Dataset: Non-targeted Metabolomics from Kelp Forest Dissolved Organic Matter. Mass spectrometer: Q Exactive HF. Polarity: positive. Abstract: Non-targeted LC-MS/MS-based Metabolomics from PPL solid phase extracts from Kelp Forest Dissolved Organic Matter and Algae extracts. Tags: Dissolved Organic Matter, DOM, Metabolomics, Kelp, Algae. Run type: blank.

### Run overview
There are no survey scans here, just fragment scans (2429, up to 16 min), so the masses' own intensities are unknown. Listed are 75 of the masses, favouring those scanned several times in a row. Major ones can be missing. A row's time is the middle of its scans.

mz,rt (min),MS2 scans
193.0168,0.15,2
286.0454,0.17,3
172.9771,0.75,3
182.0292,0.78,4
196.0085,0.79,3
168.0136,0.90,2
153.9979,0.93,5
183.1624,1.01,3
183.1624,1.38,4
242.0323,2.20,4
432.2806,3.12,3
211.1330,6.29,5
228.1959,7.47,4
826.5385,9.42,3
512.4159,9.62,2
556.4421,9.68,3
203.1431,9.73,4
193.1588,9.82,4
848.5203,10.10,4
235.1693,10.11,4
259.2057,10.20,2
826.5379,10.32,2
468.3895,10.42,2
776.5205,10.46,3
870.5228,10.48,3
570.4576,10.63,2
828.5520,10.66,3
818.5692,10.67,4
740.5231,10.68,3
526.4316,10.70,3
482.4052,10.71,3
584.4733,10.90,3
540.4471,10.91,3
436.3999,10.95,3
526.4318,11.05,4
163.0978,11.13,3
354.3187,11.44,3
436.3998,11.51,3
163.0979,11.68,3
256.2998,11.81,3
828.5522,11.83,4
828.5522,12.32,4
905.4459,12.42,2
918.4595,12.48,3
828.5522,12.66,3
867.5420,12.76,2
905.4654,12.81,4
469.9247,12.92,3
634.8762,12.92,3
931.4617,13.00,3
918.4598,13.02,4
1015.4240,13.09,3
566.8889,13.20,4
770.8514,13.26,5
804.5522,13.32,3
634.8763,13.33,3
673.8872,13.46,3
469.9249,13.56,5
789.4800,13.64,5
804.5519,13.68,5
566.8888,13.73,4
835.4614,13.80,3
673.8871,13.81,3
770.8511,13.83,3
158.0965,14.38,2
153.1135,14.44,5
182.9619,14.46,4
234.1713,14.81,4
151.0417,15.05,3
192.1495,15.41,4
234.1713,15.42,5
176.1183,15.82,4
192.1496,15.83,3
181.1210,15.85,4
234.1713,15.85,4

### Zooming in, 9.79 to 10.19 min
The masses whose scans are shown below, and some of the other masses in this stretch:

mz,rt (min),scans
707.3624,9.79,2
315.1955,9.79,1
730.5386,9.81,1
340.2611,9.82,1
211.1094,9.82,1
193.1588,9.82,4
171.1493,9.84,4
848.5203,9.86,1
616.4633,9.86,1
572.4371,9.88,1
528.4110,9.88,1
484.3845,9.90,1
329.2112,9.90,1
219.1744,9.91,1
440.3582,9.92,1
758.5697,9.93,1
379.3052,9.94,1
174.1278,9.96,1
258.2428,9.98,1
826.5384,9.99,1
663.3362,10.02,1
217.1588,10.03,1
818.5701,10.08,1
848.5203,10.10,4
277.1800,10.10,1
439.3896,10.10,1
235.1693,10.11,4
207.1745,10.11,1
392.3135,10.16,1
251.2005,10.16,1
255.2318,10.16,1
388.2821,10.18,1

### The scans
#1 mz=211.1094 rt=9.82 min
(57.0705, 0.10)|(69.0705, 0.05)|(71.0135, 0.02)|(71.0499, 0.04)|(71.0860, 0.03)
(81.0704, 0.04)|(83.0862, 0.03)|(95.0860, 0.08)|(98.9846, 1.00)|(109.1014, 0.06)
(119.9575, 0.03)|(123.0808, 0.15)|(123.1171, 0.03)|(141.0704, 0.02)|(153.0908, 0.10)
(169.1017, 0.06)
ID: Best ion formula, uncertain: C8H20O4P+. (p = 0.73).
Peak assignments: 57.0705 C4H9+ (loss of C4H11O4P); 69.0705 C5H9+; 81.0704 C6H9+; 95.0860 C7H11+; 98.9846 H4O4P+ (loss of C8H16); 109.1014 C8H13+; 123.0808 C8H11O+

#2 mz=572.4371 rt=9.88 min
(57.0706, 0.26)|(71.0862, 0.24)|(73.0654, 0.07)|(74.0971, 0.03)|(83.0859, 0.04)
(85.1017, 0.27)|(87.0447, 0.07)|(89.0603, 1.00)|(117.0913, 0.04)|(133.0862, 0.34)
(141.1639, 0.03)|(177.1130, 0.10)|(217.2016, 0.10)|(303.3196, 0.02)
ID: Tentatively CCCCCCCCCCOCCOCCOCCOCCOCCOCCOCCOCCOCCO or a related isomer (C28H58O10, [M+NH4]+). (p = 0.53).
Peak assignments: 57.0706 C4H9+; 71.0862 C5H11+; 73.0654 C4H9O+; 85.1017 C6H13+; 87.0447 C4H7O2+; 89.0603 C4H9O2+; 117.0913 C6H13O2+; 133.0862 C6H13O3+; 177.1130 C8H17O4+

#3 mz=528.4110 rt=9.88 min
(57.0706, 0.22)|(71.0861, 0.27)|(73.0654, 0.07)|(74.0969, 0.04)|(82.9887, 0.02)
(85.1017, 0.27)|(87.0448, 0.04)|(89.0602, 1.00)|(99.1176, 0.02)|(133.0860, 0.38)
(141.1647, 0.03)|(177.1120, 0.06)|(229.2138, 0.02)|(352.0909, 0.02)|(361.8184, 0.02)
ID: Likely CCCCCCCCCCOCCOCCOCCOCCOCCOCCOCCOCCO or a close isomer (C26H54O9, [M+NH4]+). (p = 0.71). Likely class: Organooxygen compounds.
Peak assignments: 57.0706 C4H9+; 71.0861 C5H11+; 73.0654 C4H9O+; 85.1017 C6H13+; 87.0448 C4H7O2+; 89.0602 C4H9O2+; 133.0860 C6H13O3+; 177.1120 C8H17O4+

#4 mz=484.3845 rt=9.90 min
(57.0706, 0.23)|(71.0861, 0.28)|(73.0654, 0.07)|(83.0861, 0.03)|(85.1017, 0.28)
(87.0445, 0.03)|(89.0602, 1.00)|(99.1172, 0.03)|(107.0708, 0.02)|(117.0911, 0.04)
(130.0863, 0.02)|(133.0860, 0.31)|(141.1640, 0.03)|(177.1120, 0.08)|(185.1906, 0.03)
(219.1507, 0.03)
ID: Tentatively CCCCCCCCCCOCCOCCOCCOCCOCCOCCOCCO or a related isomer (C24H50O8, [M+NH4]+). (p = 0.67). Likely class: Organooxygen compounds.
Peak assignments: 57.0706 C4H9+; 71.0861 C5H11+; 73.0654 C4H9O+; 85.1017 C6H13+; 89.0602 C4H9O2+; 133.0860 C6H13O3+; 177.1120 C8H17O4+

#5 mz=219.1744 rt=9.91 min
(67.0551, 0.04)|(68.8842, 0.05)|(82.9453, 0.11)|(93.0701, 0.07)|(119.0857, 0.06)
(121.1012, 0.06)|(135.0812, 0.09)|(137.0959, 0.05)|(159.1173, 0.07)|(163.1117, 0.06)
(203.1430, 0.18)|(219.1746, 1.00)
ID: C15H23O+; most likely C15H22O as [M+H]+. No structure assigned. (p = 0.80).
Peak assignments: 67.0551 C5H7+ (loss of C10H16O); 93.0701 C7H9+ (loss of C8H14O); 119.0857 C9H11+ (loss of C6H12O); 121.1012 C9H13+ (loss of C6H10O); 135.0812 C9H11O+ (loss of C6H12); 137.0959 C9H13O+ (loss of C6H10); 159.1173 C12H15+ (loss of C3H8O); 163.1117 C11H15O+ (loss of C4H8); 203.1430 C14H19O+ (loss of CH4); 219.1746 C15H23O+ (precursor)
Chance of each structure: 2,2,7,7-tetramethyltricyclo[6.2.1.01,6]undec-5-en-4-one, CC1(C)C2=CC(=O)CC(C)(C)C23CCC1C3 as [M+H]+ (6%); 3,5-Di-tert-butyl-4-hydroxybenzyl alcohol, CC(C)(C)c1cc(CO)cc(C(C)(C)C)c1O as [M+H-H2O]+ (6%); Nootkatone, C=C(C)C1CCC2=CC(=O)CC(C)C2(C)C1 as [M+H]+ (5%); Eutyperemophilane P, CC(C)=C1CC2(C)C(C)CCC(O)C2CC1=O as [M+H-H2O]+ (3%); something else (80%)

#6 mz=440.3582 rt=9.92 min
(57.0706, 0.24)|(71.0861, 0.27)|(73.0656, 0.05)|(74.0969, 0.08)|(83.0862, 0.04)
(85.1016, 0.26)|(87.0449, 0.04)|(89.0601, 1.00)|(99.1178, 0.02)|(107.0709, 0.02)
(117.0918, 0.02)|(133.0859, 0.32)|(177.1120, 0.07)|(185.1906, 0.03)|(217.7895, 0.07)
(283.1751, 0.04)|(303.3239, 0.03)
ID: Tentatively CCCCCCCCCCOCCOCCOCCOCCOCCOCCO or a related isomer (C22H46O7, [M+NH4]+). (p = 0.63). Likely class: Organooxygen compounds.
Peak assignments: 57.0706 C4H9+; 71.0861 C5H11+; 73.0656 C4H9O+; 85.1016 C6H13+; 87.0449 C4H7O2+; 89.0601 C4H9O2+; 133.0859 C6H13O3+; 177.1120 C8H17O4+

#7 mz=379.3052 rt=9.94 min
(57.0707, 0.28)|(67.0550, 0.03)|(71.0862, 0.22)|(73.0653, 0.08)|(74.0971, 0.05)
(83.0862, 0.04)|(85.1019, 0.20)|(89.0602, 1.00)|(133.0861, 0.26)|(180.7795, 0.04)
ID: Tentatively 2-[2-[2-[2-(2-decoxyethoxy)ethoxy]ethoxy]ethoxy]ethanol, CCCCCCCCCCOCCOCCOCCOCCOCCO or a related isomer (C20H42O6, [M+H]+). (p = 0.62). Likely class: Organooxygen compounds.
Peak assignments: 57.0707 C4H9+; 71.0862 C5H11+; 73.0653 C4H9O+; 83.0862 C6H11+; 85.1019 C6H13+; 89.0602 C4H9O2+; 133.0861 C6H13O3+

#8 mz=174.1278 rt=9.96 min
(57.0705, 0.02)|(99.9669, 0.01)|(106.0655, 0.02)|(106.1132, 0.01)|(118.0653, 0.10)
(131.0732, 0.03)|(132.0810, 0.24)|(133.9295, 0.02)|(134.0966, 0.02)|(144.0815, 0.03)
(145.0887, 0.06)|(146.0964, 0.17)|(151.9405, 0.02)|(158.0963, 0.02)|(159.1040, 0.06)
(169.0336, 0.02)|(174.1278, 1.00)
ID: Likely 2,2,4-Trimethyl-1,2-dihydroquinoline, CC1=CC(C)(C)Nc2ccccc21 or a close isomer (C12H15N, [M+H]+). (p = 0.72). Likely class: Quinolines and derivatives.
Peak assignments: 57.0705 C4H9+ (loss of C8H7N); 106.0655 C7H8N+ (loss of C5H8); 118.0653 C8H8N+ (loss of C4H8); 131.0732 C9H9N+•; 132.0810 C9H10N+ (loss of C3H6); 134.0966 C9H12N+ (loss of C3H4); 144.0815 C10H10N+ (loss of C2H6); 145.0887 C10H11N+•; 146.0964 C10H12N+ (loss of C2H4); 158.0963 C11H12N+ (loss of CH4); 159.1040 C11H13N+•; 174.1278 C12H16N+ (precursor)
Chance of each structure for C12H15N [M+H]+: 2,2,4-Trimethyl-1,2-dihydroquinoline, CC1=CC(C)(C)Nc2ccccc21 (43%); something else (57%)

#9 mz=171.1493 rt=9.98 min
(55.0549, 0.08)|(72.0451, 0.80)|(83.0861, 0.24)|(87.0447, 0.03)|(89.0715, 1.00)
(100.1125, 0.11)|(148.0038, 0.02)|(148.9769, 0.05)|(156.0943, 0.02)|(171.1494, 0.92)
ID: C9H19N2O+; most likely C9H18N2O as [M+H]+. No structure assigned. (p = 0.90).
Peak assignments: 55.0549 C4H7+ (loss of C5H12N2O); 72.0451 C3H6NO+ (loss of C6H13N); 83.0861 C6H11+ (loss of C3H8N2O); 89.0715 C3H9N2O+ (loss of C6H10); 100.1125 C6H14N+ (loss of C3H5NO); 171.1494 C9H19N2O+ (precursor)
Chance of each structure for C9H18N2O [M+H]+: 3-Cyclohexyl-1,1-dimethylurea, CN(C)C(=O)NC1CCCCC1 (14%); something else (86%)

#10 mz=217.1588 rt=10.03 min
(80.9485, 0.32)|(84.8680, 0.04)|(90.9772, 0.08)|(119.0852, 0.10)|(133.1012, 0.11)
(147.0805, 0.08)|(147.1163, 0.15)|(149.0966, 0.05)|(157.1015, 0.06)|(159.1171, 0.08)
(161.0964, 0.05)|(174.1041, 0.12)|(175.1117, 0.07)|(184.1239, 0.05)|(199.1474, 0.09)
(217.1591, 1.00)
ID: Composition C15H21O+; not identified further.

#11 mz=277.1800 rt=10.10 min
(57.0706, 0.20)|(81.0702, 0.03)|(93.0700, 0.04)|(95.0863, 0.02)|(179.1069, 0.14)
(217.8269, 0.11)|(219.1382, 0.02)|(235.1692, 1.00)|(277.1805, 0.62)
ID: Tentatively (2,6-ditert-butyl-4-formylphenyl) acetate, CC(=O)Oc1c(C(C)(C)C)cc(C=O)cc1C(C)(C)C or a related isomer (C17H24O3, [M+H]+). (p = 0.50).
Peak assignments: 57.0706 C4H9+; 179.1069 C11H15O2+ (loss of C6H10O); 235.1692 C15H23O2+ (loss of C2H2O); 277.1805 C17H25O3+ (precursor)
Chance of each structure for C17H24O3 [M+H]+: (2,6-ditert-butyl-4-formylphenyl) acetate, CC(=O)Oc1c(C(C)(C)C)cc(C=O)cc1C(C)(C)C (36%); (2,4-ditert-butyl-6-formylphenyl) acetate, CC(=O)Oc1c(C=O)cc(C(C)(C)C)cc1C(C)(C)C (5%); (3,6-ditert-butyl-2-formylphenyl) acetate, CC(=O)Oc1c(C(C)(C)C)ccc(C(C)(C)C)c1C=O (3%); CC(=O)OC=C1C=C(C(C)(C)C)C(=O)C(C(C)(C)C)=C1 (3%); something else (53%)

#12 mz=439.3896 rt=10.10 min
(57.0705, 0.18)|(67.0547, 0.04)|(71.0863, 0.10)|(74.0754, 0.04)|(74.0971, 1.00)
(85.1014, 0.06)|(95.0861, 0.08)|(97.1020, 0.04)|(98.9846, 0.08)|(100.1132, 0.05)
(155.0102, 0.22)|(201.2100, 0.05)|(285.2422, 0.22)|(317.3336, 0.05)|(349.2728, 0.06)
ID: Best ion formula, uncertain: C26H51N2O3+. (p = 0.51).
Peak assignments: 57.0705 C4H9+; 67.0547 C5H7+; 71.0863 C5H11+; 74.0971 C4H12N+; 85.1014 C6H13+; 95.0861 C7H11+; 97.1020 C7H13+; 100.1132 C6H14N+

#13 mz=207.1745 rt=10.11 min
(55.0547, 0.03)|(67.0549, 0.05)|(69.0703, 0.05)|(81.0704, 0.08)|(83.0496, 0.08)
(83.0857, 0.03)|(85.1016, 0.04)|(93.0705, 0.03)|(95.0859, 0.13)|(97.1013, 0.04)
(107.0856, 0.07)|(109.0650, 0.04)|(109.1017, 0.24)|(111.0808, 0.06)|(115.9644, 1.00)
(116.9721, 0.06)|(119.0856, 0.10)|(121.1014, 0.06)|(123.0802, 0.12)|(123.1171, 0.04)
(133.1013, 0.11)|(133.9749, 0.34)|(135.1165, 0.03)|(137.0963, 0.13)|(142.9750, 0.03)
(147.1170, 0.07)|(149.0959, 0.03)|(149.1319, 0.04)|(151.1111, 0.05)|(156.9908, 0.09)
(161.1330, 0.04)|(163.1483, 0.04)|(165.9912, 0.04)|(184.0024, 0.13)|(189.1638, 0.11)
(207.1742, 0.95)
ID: C14H23O+; most likely C14H22O as [M+H]+. No structure assigned.

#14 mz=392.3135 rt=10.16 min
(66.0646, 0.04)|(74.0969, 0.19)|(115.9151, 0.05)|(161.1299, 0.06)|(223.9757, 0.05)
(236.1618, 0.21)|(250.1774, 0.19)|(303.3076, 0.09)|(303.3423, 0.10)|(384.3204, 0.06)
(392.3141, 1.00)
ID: Composition C22H43NNaO3+; not identified further. Another ion of the same compound would help confirm this.

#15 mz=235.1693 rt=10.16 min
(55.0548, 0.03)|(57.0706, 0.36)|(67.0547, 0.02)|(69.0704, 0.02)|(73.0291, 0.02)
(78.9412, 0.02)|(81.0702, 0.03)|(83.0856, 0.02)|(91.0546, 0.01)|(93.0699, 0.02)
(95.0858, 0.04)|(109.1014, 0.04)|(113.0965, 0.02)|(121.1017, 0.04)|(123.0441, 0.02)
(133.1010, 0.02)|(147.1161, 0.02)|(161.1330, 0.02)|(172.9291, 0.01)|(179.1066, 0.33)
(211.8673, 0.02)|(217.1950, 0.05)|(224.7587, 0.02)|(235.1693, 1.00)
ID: Likely 3,5-Ditert-butyl-4-hydroxybenzaldehyde, CC(C)(C)c1cc(C=O)cc(C(C)(C)C)c1O (C15H22O2, [M+H]+). (p = 0.84).
Peak assignments: 55.0548 C4H7+ (loss of C11H16O2); 57.0706 C4H9+ (loss of C11H14O2); 67.0547 C5H7+ (loss of C10H16O2); 69.0704 C5H9+ (loss of C10H14O2); 73.0291 C3H5O2+ (loss of C12H18); 81.0702 C6H9+ (loss of C9H14O2); 83.0856 C6H11+ (loss of C9H12O2); 93.0699 C7H9+ (loss of C8H14O2); 95.0858 C7H11+ (loss of C8H12O2); 109.1014 C8H13+ (loss of C7H10O2); 113.0965 C7H13O+ (loss of C8H10O); 121.1017 C9H13+ (loss of C6H10O2); 123.0441 C7H7O2+ (loss of C8H16); 133.1010 C10H13+ (loss of C5H10O2); 161.1330 C12H17+ (loss of C3H6O2); 179.1066 C11H15O2+ (loss of C4H8); 235.1693 C15H23O2+ (precursor)
Chance of each structure for C15H22O2 [M+H]+: 3,5-Ditert-butyl-4-hydroxybenzaldehyde, CC(C)(C)c1cc(C=O)cc(C(C)(C)C)c1O (84%); 3,5-Di-tert-butylsalicylaldehyde, CC(C)(C)c1cc(C=O)c(O)c(C(C)(C)C)c1 (6%); something else (10%)

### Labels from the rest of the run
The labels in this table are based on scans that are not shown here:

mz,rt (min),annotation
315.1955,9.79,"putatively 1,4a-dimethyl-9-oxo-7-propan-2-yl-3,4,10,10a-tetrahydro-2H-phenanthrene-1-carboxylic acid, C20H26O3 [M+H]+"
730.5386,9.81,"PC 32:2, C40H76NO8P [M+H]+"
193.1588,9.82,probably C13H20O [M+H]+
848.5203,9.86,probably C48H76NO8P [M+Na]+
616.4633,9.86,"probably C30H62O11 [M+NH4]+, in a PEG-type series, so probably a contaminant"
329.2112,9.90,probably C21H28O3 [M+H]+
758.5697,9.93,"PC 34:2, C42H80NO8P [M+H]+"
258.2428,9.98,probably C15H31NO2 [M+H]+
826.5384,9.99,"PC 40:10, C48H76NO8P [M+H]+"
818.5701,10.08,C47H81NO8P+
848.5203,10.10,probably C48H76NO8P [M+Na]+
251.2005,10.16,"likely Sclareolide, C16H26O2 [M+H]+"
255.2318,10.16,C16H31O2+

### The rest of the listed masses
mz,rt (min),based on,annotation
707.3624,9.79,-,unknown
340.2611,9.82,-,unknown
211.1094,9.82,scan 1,tentatively C8H20O4P+
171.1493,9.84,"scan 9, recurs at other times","probably C9H18N2O [M+H]+ (perhaps background, or a peak's tail)"
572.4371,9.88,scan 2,"tentatively CCCCCCCCCCOCCOCCOCCOCCOCCOCCOCCOCCOCCO or an isomer, C28H58O10 [M+NH4]+, usually a lab contaminant"
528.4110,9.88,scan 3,"likely CCCCCCCCCCOCCOCCOCCOCCOCCOCCOCCOCCO or an isomer, C26H54O9 [M+NH4]+, usually a lab contaminant"
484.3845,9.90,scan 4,"tentatively CCCCCCCCCCOCCOCCOCCOCCOCCOCCOCCO or an isomer, C24H50O8 [M+NH4]+, usually a lab contaminant"
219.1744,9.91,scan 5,probably C15H22O [M+H]+
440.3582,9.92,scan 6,"tentatively CCCCCCCCCCOCCOCCOCCOCCOCCOCCO or an isomer, C22H46O7 [M+NH4]+, usually a lab contaminant"
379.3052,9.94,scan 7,"tentatively 2-[2-[2-[2-(2-decoxyethoxy)ethoxy]ethoxy]ethoxy]ethanol or an isomer, C20H42O6 [M+H]+, usually a lab contaminant"
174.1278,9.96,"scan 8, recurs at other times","likely 2,2,4-Trimethyl-1,2-dihydroquinoline or an isomer, C12H15N [M+H]+, usually a lab contaminant (perhaps background, or a peak's tail)"
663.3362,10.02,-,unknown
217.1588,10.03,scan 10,probably C15H21O+
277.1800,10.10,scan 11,"tentatively (2,6-ditert-butyl-4-formylphenyl) acetate or an isomer, C17H24O3 [M+H]+, usually a lab contaminant"
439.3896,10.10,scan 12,tentatively C26H51N2O3+
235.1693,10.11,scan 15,"likely 3,5-Ditert-butyl-4-hydroxybenzaldehyde, C15H22O2 [M+H]+, usually a lab contaminant"
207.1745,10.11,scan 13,probably C14H22O [M+H]+
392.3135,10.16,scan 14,probably C22H43NNaO3+
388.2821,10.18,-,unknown